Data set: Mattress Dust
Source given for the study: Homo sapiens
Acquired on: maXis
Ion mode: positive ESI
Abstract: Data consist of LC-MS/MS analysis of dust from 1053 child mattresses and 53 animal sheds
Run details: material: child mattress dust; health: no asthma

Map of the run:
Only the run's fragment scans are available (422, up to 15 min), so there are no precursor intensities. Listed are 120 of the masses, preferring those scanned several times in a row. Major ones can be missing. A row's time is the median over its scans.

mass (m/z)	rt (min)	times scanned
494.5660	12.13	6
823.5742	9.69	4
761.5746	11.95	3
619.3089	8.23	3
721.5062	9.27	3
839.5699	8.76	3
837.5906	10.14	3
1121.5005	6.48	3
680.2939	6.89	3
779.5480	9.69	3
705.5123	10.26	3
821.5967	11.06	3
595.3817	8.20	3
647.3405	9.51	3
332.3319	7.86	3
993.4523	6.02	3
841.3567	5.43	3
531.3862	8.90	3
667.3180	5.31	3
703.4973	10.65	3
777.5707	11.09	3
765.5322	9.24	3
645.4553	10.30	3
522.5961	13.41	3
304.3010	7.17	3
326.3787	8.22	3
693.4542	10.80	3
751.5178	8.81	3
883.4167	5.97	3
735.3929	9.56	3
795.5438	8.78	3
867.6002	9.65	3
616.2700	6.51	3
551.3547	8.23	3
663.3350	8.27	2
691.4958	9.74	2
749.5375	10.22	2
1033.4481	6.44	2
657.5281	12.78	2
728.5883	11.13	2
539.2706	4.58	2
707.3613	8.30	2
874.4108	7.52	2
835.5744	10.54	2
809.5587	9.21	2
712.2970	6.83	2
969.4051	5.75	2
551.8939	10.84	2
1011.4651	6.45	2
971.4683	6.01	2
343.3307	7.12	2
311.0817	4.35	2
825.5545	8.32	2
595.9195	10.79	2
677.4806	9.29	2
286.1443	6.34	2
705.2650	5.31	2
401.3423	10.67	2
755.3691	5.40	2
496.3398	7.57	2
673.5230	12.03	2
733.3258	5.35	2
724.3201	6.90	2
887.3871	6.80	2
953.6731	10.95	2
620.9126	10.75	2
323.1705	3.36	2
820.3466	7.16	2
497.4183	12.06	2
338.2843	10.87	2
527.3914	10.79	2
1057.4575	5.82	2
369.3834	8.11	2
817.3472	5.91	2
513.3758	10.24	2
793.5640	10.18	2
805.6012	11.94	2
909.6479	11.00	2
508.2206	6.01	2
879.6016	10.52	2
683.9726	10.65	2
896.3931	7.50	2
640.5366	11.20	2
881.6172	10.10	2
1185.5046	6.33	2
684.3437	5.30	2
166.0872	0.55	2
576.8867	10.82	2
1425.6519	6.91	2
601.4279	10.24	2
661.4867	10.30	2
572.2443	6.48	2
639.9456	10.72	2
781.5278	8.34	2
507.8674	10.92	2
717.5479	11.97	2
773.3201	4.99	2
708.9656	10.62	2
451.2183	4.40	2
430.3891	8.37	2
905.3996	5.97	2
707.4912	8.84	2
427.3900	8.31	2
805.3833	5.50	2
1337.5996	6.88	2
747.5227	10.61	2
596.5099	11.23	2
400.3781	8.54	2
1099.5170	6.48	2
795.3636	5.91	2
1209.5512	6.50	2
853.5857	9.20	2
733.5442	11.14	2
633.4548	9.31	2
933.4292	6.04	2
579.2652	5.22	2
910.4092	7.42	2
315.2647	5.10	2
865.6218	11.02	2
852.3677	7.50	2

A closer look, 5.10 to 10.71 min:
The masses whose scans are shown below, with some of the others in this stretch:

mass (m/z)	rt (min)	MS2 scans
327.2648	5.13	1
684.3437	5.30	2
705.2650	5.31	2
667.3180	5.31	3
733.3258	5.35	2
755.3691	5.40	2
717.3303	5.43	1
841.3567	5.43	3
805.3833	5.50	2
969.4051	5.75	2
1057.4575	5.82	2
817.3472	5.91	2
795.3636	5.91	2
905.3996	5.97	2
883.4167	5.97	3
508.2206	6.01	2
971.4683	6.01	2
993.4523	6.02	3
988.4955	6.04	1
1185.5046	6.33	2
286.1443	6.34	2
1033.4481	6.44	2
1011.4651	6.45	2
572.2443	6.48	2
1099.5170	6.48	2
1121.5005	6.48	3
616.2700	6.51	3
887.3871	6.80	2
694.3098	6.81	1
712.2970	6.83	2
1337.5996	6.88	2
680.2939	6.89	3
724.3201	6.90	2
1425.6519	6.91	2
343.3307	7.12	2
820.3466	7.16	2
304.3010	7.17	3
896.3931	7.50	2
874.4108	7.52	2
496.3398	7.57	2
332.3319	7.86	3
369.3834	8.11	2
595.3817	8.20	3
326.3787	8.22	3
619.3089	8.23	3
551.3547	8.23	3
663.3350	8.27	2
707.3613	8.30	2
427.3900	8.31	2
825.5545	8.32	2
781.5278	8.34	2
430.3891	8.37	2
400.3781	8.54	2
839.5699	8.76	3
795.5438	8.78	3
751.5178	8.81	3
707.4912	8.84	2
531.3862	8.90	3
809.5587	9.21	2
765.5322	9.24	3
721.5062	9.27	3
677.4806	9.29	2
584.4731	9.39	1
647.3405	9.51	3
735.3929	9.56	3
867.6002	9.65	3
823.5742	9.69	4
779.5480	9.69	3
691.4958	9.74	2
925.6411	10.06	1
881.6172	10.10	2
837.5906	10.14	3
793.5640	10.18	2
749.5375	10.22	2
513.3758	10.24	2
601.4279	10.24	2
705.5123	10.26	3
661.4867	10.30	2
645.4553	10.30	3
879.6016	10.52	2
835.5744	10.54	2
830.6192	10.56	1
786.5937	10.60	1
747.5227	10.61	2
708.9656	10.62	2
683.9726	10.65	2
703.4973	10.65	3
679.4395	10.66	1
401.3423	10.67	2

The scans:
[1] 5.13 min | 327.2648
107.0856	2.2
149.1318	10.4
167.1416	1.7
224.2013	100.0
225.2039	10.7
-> [M+H]+ of C18H34N2O3; probably C=CCCCCCCCCC(=O)NCCC[N+](C)(C)CC(=O)[O-] or a near isomer. Likely class: Carboxylic acids and derivatives.
Fragment ions: m/z 149.1318 C11H17+ | m/z 224.2013 C14H26NO+

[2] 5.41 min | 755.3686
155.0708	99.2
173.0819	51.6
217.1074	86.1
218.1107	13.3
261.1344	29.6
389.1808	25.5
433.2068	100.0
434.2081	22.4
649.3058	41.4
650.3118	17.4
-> Likely formula C34H58O18 ([M+H]+, ion C34H59O18+).
Fragment ions: m/z 173.0819 C8H13O4+ | m/z 217.1074 C10H17O5+ | m/z 261.1344 C12H21O6+ | m/z 389.1808 C18H29O9+ | m/z 433.2068 C20H33O10+ | m/z 649.3058 C30H49O15+

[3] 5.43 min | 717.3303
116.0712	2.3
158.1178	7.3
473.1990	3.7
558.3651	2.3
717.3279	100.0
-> Tentative composition C39H50NaO11+. This ion alone may not settle the call.

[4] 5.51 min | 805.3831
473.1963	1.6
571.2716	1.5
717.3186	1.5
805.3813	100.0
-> Tentative composition C38H61O18+.
Fragment ions: m/z 473.1963 C22H33O11+ | m/z 571.2716 C28H43O12+ | m/z 717.3186 C37H49O14+ | m/z 805.3813 C38H61O18+ (precursor)

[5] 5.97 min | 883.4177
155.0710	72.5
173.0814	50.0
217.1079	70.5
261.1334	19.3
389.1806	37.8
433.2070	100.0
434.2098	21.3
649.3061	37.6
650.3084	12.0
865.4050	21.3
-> Tentative composition C40H67O21+.
Fragment ions: m/z 173.0814 C8H13O4+ | m/z 217.1079 C10H17O5+ | m/z 261.1334 C12H21O6+ | m/z 389.1806 C18H29O9+ | m/z 433.2070 C20H33O10+ | m/z 649.3061 C30H49O15+ | m/z 865.4050 C40H65O20+ (H2O lost)

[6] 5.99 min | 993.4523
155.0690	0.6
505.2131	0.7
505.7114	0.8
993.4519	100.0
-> Likely formula C44H74O23 ([M+Na]+, ion C44H74NaO23+). This ion alone may not settle the call.

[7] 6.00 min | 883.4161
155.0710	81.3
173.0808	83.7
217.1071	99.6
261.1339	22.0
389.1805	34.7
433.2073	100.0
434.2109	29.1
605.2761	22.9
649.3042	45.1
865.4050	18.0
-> Tentative composition C40H67O21+.
Fragment ions: m/z 173.0808 C8H13O4+ | m/z 217.1071 C10H17O5+ | m/z 261.1339 C12H21O6+ | m/z 389.1805 C18H29O9+ | m/z 433.2073 C20H33O10+ | m/z 605.2761 C28H45O14+ | m/z 649.3042 C30H49O15+ | m/z 865.4050 C40H65O20+ (H2O lost)

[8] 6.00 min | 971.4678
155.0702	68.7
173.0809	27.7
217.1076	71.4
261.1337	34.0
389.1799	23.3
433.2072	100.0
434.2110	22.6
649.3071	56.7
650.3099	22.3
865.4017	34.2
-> Elutes with scan 6, and the two masses fit one molecule, C44H74O23, as [M+Na]+ there and [M+H]+ here. That would make the ion C44H75O23+.
Fragment ions: m/z 173.0809 C8H13O4+ | m/z 217.1076 C10H17O5+ | m/z 261.1337 C12H21O6+ | m/z 389.1799 C18H29O9+ | m/z 433.2072 C20H33O10+ | m/z 649.3071 C30H49O15+ | m/z 865.4017 C40H65O20+

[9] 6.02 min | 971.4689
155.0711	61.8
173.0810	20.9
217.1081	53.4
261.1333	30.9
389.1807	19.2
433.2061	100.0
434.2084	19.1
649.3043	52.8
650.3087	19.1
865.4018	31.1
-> Appears at about the same time as scan 6, and the two masses fit one molecule, C44H74O23, as [M+Na]+ there and [M+H]+ here. So this ion is probably C44H75O23+.
Fragment ions: m/z 173.0810 C8H13O4+ | m/z 217.1081 C10H17O5+ | m/z 261.1333 C12H21O6+ | m/z 389.1807 C18H29O9+ | m/z 433.2061 C20H33O10+ | m/z 649.3043 C30H49O15+ | m/z 865.4018 C40H65O20+

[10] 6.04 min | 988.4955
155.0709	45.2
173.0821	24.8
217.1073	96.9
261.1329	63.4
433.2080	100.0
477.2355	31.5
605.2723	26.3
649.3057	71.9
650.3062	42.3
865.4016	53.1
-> Appears at about the same time as scan 6, and together they fit one molecule, C44H74O23, as [M+Na]+ there and [M+NH4]+ here. So this ion is probably C44H78NO23+.
Fragment ions: m/z 173.0821 C8H13O4+ | m/z 217.1073 C10H17O5+ | m/z 261.1329 C12H21O6+ | m/z 433.2080 C20H33O10+ | m/z 477.2355 C22H37O11+ | m/z 649.3057 C30H49O15+ | m/z 650.3062 C29H48NO15+

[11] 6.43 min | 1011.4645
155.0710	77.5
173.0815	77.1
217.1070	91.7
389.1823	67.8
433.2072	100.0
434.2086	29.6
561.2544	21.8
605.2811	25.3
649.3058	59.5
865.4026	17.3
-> Precursor loses C6H10O4 to 865.4026.

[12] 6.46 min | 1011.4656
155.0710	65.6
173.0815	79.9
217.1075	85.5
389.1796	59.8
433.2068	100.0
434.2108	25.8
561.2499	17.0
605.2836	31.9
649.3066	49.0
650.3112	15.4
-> Not annotated.

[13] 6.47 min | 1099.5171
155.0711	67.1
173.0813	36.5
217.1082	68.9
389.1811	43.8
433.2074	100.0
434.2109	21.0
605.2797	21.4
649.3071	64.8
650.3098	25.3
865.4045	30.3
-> Tentative composition C50H83O26+.
Fragment ions: m/z 173.0813 C8H13O4+ | m/z 217.1082 C10H17O5+ | m/z 389.1811 C18H29O9+ | m/z 433.2074 C20H33O10+ | m/z 605.2797 C28H45O14+ | m/z 649.3071 C30H49O15+

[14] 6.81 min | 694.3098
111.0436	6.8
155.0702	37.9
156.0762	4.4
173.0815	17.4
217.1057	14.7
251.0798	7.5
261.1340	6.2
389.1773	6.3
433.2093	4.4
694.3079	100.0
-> Formula candidates: C34H48NO14+, score 0.15.

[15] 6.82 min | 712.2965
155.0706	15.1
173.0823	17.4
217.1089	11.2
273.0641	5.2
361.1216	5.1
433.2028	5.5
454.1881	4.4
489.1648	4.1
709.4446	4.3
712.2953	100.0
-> Formula candidates: C37H46NO13+, score 0.11.

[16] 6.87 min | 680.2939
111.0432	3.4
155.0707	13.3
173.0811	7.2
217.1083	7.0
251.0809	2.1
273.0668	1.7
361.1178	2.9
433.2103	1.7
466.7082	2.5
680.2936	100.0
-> Formula candidates: C33H46NO14+, score 0.18.

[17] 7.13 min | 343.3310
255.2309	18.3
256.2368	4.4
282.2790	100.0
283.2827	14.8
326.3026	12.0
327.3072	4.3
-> Likely formula C20H42N2O2 ([M+H]+, ion C20H43N2O2+).
Fragment ions: m/z 255.2309 C16H31O2+ (C4H12N2 lost) | m/z 282.2790 C18H36NO+ (C2H7NO lost) | m/z 326.3026 C20H40NO2+ (NH3 lost)

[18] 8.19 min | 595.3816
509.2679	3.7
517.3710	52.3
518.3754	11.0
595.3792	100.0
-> Tentative composition C33H55O9+. A better scan would help confirm this.

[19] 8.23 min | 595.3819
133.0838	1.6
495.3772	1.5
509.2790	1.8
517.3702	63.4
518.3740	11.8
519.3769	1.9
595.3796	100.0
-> Tentative composition C33H55O9+. A better scan would help confirm this.

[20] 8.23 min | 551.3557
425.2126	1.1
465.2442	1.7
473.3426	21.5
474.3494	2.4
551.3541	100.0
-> Tentative composition C29H52NaO8+.

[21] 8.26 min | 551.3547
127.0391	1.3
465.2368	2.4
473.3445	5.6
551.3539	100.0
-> Ion formula C29H52NaO8+; adduct and structure open. A better scan would help confirm this.

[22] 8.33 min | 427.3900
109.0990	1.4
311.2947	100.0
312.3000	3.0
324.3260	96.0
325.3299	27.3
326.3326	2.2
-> [M+H]+ of C25H50N2O3; a weak lead is carboxymethyl-dimethyl-[3-(octadecanoylamino)propyl]azanium, CCCCCCCCCCCCCCCCCC(=O)NCCC[N+](C)(C)CC(=O)[O-] or something close to it.
Fragment ions: m/z 311.2947 C20H39O2+ | m/z 324.3260 C21H42NO+

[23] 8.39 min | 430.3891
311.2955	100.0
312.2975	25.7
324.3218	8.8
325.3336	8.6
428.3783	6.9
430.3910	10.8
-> [M]+ of C25H52NO4; a weak lead is bis(2-hydroxyethyl)-methyl-(2-octadecanoyloxyethyl)azanium, CCCCCCCCCCCCCCCCCC(=O)OCC[N+](C)(CCO)CCO or something close to it.
Fragment ions: m/z 311.2955 C20H39O2+ | m/z 430.3910 C25H52NO4+ (precursor)

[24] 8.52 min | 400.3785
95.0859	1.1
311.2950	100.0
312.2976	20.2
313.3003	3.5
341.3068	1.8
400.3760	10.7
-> [M]+ of C24H50NO3; a weak lead is 2-hydroxyethyl-dimethyl-(2-octadecanoyloxyethyl)azanium, CCCCCCCCCCCCCCCCCC(=O)OCC[N+](C)(C)CCO or something close to it.
Fragment ions: m/z 311.2950 C20H39O2+ (C4H11NO lost) | m/z 400.3760 C24H50NO3+ (precursor)

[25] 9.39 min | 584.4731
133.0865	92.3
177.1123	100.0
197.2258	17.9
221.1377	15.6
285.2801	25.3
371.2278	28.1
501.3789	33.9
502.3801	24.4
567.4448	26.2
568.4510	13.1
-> [M+NH4]+ of C30H62O9; a weak lead is CCCCCCCCCCCCCCOCCOCCOCCOCCOCCOCCOCCOCCO or something close to it. Likely class: Organooxygen compounds.
Fragment ions: m/z 133.0865 C6H13O3+ | m/z 177.1123 C8H17O4+ | m/z 197.2258 C14H29+ | m/z 221.1377 C10H21O5+ | m/z 285.2801 C18H37O2+ | m/z 371.2278 C16H35O9+ | m/z 567.4448 C30H63O9+ (NH3 lost)

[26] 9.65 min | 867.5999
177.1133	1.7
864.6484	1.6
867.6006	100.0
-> [M+Na]+ of C43H88O15; a weak lead is CCCCCCCCCCCCCCCOCCOCCOCCOCCOCCOCCOCCOCCOCCOCCOCCOCCOCCOCCO or something close to it. A better scan would help confirm this.
Fragment ions: m/z 177.1133 C8H17O4+ | m/z 867.6006 C43H88NaO15+ (precursor)

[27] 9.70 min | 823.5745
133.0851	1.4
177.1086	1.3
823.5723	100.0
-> Tentative composition C41H84NaO14+.
Fragment ions: m/z 133.0851 C6H13O3+ | m/z 823.5723 C41H84NaO14+ (precursor)
Chance of each structure for C41H84O14 [M+Na]+: CCCCCCCCCCCCCCCOCCOCCOCCOCCOCCOCCOCCOCCOCCOCCOCCOCCOCCO 0.42 | none of these 0.58

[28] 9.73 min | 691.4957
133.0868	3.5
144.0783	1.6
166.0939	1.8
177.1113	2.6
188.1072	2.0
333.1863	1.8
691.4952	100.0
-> Likely formula C35H72O11 ([M+Na]+, ion C35H72NaO11+). Likely class: Organooxygen compounds.
Fragment ions: m/z 133.0868 C6H13O3+ | m/z 177.1113 C8H17O4+ | m/z 691.4952 C35H72NaO11+ (precursor)
Chance of each structure for C35H72O11 [M+Na]+: CCCCCCCCCCCCCCCOCCOCCOCCOCCOCCOCCOCCOCCOCCOCCO 0.45 | CCCCCCCCCCCCCOCCOCCOCCOCCOCCOCCOCCOCCOCCOCCOCC 0.09 | CCCCCCCCCCCCOCC(C)OCC(C)OCC(C)OCCOCCOCCOCCOCCOCCOCCO 0.05 | none of these 0.41

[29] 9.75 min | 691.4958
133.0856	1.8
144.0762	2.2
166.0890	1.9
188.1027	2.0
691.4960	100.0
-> Likely formula C35H72O11 ([M+Na]+, ion C35H72NaO11+). A better scan would help confirm this.
Fragment ions: m/z 133.0856 C6H13O3+ | m/z 691.4960 C35H72NaO11+ (precursor)
Chance of each structure for C35H72O11 [M+Na]+: CCCCCCCCCCCCCCCOCCOCCOCCOCCOCCOCCOCCOCCOCCOCCO 0.32 | CCCCCCCCCCCCCOCCOCCOCCOCCOCCOCCOCCOCCOCCOCCOCC 0.06 | CCCCCCCCCCCCOCC(C)OCC(C)OCC(C)OCCOCCOCCOCCOCCOCCOCCO 0.03 | none of these 0.59

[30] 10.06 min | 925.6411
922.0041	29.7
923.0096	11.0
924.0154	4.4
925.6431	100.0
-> Ion formula C46H94NaO16+; adduct and structure open. This ion alone may not settle the call.

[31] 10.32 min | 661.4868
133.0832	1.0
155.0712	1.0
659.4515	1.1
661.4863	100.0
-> Ion formula C34H70NaO10+; adduct and structure open. This ion alone may not settle the call.

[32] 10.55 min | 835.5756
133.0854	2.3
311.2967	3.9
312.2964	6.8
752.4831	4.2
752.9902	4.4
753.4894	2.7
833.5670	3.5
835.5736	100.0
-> Likely formula C42H84O14 ([M+Na]+, ion C42H84NaO14+).

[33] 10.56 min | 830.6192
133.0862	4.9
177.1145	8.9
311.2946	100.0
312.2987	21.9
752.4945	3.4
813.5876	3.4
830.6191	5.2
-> Appears at about the same time as scan 32, and the two masses fit one molecule, C42H84O14, as [M+Na]+ there and [M+NH4]+ here. [M+NH4]+ of C42H84O14; probably CCCCCCCCCCCCCCCCCC(=O)OCCOCCOCCOCCOCCOCCOCCOCCOCCOCCOCCOCCO or a near isomer. Likely class: Fatty Acyls.
Fragment ions: m/z 133.0862 C6H13O3+ | m/z 311.2946 C20H39O2+ | m/z 830.6191 C42H88NO14+ (precursor)

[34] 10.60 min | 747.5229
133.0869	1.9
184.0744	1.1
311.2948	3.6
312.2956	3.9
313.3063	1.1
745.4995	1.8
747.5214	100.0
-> Tentative composition C38H76NaO12+.
Fragment ions: m/z 133.0869 C6H13O3+ | m/z 311.2948 C20H39O2+ | m/z 313.3063 C20H41O2+ | m/z 747.5214 C38H76NaO12+ (precursor)
Chance of each structure for C38H76O12 [M+Na]+: CCCCCCCCCCCCCCCCCC(=O)OCCOCCOCCOCCOCCOCCOCCOCCOCCOCCO 0.41 | none of these 0.59

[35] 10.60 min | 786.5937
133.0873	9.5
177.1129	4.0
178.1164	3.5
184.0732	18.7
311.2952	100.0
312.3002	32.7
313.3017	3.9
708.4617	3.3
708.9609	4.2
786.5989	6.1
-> [M+NH4]+ of C40H80O13; a weak lead is CCCCCCCCCCCCCCCCCC(=O)OCCOCCOCCOCCOCCOCCOCCOCCOCCOCCOCCO or something close to it.
Fragment ions: m/z 133.0873 C6H13O3+ | m/z 177.1129 C8H17O4+ | m/z 311.2952 C20H39O2+ | m/z 786.5989 C40H84NO13+ (precursor)

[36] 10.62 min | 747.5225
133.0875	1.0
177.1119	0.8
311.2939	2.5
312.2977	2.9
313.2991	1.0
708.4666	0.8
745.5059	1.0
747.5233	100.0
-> Tentative composition C38H76NaO12+.

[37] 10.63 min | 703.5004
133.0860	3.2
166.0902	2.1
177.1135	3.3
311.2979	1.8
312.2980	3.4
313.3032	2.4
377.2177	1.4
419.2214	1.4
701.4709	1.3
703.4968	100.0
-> Tentative composition C36H72NaO11+. This ion alone may not settle the call.
Fragment ions: m/z 133.0860 C6H13O3+ | m/z 177.1135 C8H17O4+ | m/z 311.2979 C20H39O2+ | m/z 419.2214 C18H36NaO9+ | m/z 703.4968 C36H72NaO11+ (precursor)

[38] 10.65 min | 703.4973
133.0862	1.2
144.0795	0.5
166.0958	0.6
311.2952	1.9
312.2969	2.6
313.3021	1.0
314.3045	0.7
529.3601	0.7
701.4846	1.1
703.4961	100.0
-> Tentative composition C36H72NaO11+.

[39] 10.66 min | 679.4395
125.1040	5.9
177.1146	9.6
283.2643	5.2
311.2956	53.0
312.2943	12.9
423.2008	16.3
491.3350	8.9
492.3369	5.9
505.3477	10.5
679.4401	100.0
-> Tentative composition C36H64NaO10+.
Fragment ions: m/z 283.2643 C18H35O2+ | m/z 311.2956 C20H39O2+ | m/z 423.2008 C20H32NaO8+ | m/z 679.4401 C36H64NaO10+ (precursor)

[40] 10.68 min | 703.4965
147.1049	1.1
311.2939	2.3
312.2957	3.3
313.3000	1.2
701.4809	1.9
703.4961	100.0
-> Tentative composition C36H72NaO11+. This ion alone may not settle the call.

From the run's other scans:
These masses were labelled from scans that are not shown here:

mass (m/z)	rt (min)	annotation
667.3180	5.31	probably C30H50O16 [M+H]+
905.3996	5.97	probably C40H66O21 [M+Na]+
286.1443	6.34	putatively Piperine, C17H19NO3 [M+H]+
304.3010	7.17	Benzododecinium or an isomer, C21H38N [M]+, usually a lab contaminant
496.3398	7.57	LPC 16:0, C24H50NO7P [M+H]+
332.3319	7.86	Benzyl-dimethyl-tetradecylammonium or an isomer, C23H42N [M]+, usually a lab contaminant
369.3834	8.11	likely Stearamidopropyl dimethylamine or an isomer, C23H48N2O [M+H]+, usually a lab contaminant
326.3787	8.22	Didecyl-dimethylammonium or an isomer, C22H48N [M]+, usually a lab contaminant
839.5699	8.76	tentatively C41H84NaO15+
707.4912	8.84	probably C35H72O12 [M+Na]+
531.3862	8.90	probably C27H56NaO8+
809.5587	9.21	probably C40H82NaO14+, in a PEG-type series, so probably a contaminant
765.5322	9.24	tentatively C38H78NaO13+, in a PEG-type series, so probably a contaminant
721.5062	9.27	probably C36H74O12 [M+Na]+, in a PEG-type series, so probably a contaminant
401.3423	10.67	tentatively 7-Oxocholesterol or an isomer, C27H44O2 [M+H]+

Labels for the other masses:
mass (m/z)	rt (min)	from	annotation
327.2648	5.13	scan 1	likely C=CCCCCCCCCC(=O)NCCC[N+](C)(C)CC(=O)[O-] or an isomer, C18H34N2O3 [M+H]+
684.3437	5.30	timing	probably [M+NH4]+ of the molecule that gives 667.3180 (C30H50O16)
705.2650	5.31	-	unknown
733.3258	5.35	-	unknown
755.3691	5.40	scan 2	probably C34H58O18 [M+H]+
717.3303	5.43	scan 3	tentatively C39H50NaO11+
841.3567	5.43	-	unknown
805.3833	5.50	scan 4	tentatively C38H61O18+
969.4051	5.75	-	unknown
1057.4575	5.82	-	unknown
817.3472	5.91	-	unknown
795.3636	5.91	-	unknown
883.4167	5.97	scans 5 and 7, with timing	probably [M+H]+ of the molecule that gives 905.3996 (C40H66O21)
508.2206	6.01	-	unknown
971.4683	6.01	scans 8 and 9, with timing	probably [M+H]+ of the molecule that gives 993.4523 (C44H74O23)
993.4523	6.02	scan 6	probably C44H74O23 [M+Na]+
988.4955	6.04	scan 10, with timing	probably [M+NH4]+ of the molecule that gives 993.4523 (C44H74O23)
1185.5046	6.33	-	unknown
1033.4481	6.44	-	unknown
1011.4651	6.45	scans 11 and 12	unknown
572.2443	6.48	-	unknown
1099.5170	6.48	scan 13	tentatively C50H83O26+
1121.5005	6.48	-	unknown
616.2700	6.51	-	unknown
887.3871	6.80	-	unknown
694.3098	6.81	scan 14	unknown
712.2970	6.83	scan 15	unknown
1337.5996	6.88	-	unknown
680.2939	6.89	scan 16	unknown
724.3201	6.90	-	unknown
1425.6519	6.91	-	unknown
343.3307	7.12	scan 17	probably C20H42N2O2 [M+H]+
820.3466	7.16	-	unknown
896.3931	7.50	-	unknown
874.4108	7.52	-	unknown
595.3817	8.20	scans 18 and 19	tentatively C33H55O9+
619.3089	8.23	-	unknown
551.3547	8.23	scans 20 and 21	tentatively C29H52NaO8+
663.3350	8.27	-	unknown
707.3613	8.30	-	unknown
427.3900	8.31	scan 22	tentatively carboxymethyl-dimethyl-[3-(octadecanoylamino)propyl]azanium or an isomer, C25H50N2O3 [M+H]+, usually a lab contaminant
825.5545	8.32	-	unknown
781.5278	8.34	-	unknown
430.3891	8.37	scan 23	tentatively bis(2-hydroxyethyl)-methyl-(2-octadecanoyloxyethyl)azanium or an isomer, C25H52NO4 [M]+, usually a lab contaminant
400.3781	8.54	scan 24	tentatively 2-hydroxyethyl-dimethyl-(2-octadecanoyloxyethyl)azanium or an isomer, C24H50NO3 [M]+, usually a lab contaminant
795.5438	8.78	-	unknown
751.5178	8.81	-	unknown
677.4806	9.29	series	likely an ethoxylated polymer, in a series with steps of C2H4O
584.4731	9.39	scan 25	tentatively CCCCCCCCCCCCCCOCCOCCOCCOCCOCCOCCOCCOCCO or an isomer, C30H62O9 [M+NH4]+, usually a lab contaminant
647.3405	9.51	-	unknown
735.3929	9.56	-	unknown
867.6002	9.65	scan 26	tentatively CCCCCCCCCCCCCCCOCCOCCOCCOCCOCCOCCOCCOCCOCCOCCOCCOCCOCCOCCO or an isomer, C43H88O15 [M+Na]+, usually a lab contaminant
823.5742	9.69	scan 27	tentatively C41H84NaO14+
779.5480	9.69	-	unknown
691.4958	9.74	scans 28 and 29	probably C35H72O11 [M+Na]+
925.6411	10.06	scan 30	probably C46H94NaO16+
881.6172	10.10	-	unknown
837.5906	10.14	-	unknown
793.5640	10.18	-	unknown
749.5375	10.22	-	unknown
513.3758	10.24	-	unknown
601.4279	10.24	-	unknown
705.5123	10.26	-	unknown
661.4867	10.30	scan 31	probably C34H70NaO10+
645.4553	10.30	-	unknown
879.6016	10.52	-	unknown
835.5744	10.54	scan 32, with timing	probably [M+Na]+ of the molecule that gives 830.6192 (C42H84O14), usually a lab contaminant
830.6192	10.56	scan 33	likely CCCCCCCCCCCCCCCCCC(=O)OCCOCCOCCOCCOCCOCCOCCOCCOCCOCCOCCOCCO or an isomer, C42H84O14 [M+NH4]+, usually a lab contaminant
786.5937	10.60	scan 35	tentatively CCCCCCCCCCCCCCCCCC(=O)OCCOCCOCCOCCOCCOCCOCCOCCOCCOCCOCCO or an isomer, C40H80O13 [M+NH4]+, usually a lab contaminant
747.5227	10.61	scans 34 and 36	tentatively C38H76NaO12+
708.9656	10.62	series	likely an ethoxylated polymer, in a series with steps of C2H4O
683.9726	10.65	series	likely an ethoxylated polymer, in a series with steps of C2H4O
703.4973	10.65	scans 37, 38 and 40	tentatively C36H72NaO11+
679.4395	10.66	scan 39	tentatively C36H64NaO10+

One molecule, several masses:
- At 5.31 min, 2 masses probably come from one molecule, C30H50O16: 667.3180 [M+H]+ and 684.3437 [M+NH4]+.
- At 5.97 min, 2 masses probably come from one molecule, C40H66O21: 905.3996 [M+Na]+ and 883.4167 [M+H]+.
- At 6.02 min, 3 masses probably come from one molecule, C44H74O23: 993.4523 [M+Na]+, 971.4683 [M+H]+ and 988.4955 [M+NH4]+.
- At 10.56 min, 2 masses probably come from one molecule, likely CCCCCCCCCCCCCCCCCC(=O)OCCOCCOCCOCCOCCOCCOCCOCCOCCOCCOCCOCCO or an isomer (C42H84O14), usually a lab contaminant: 830.6192 [M+NH4]+ and 835.5744 [M+Na]+.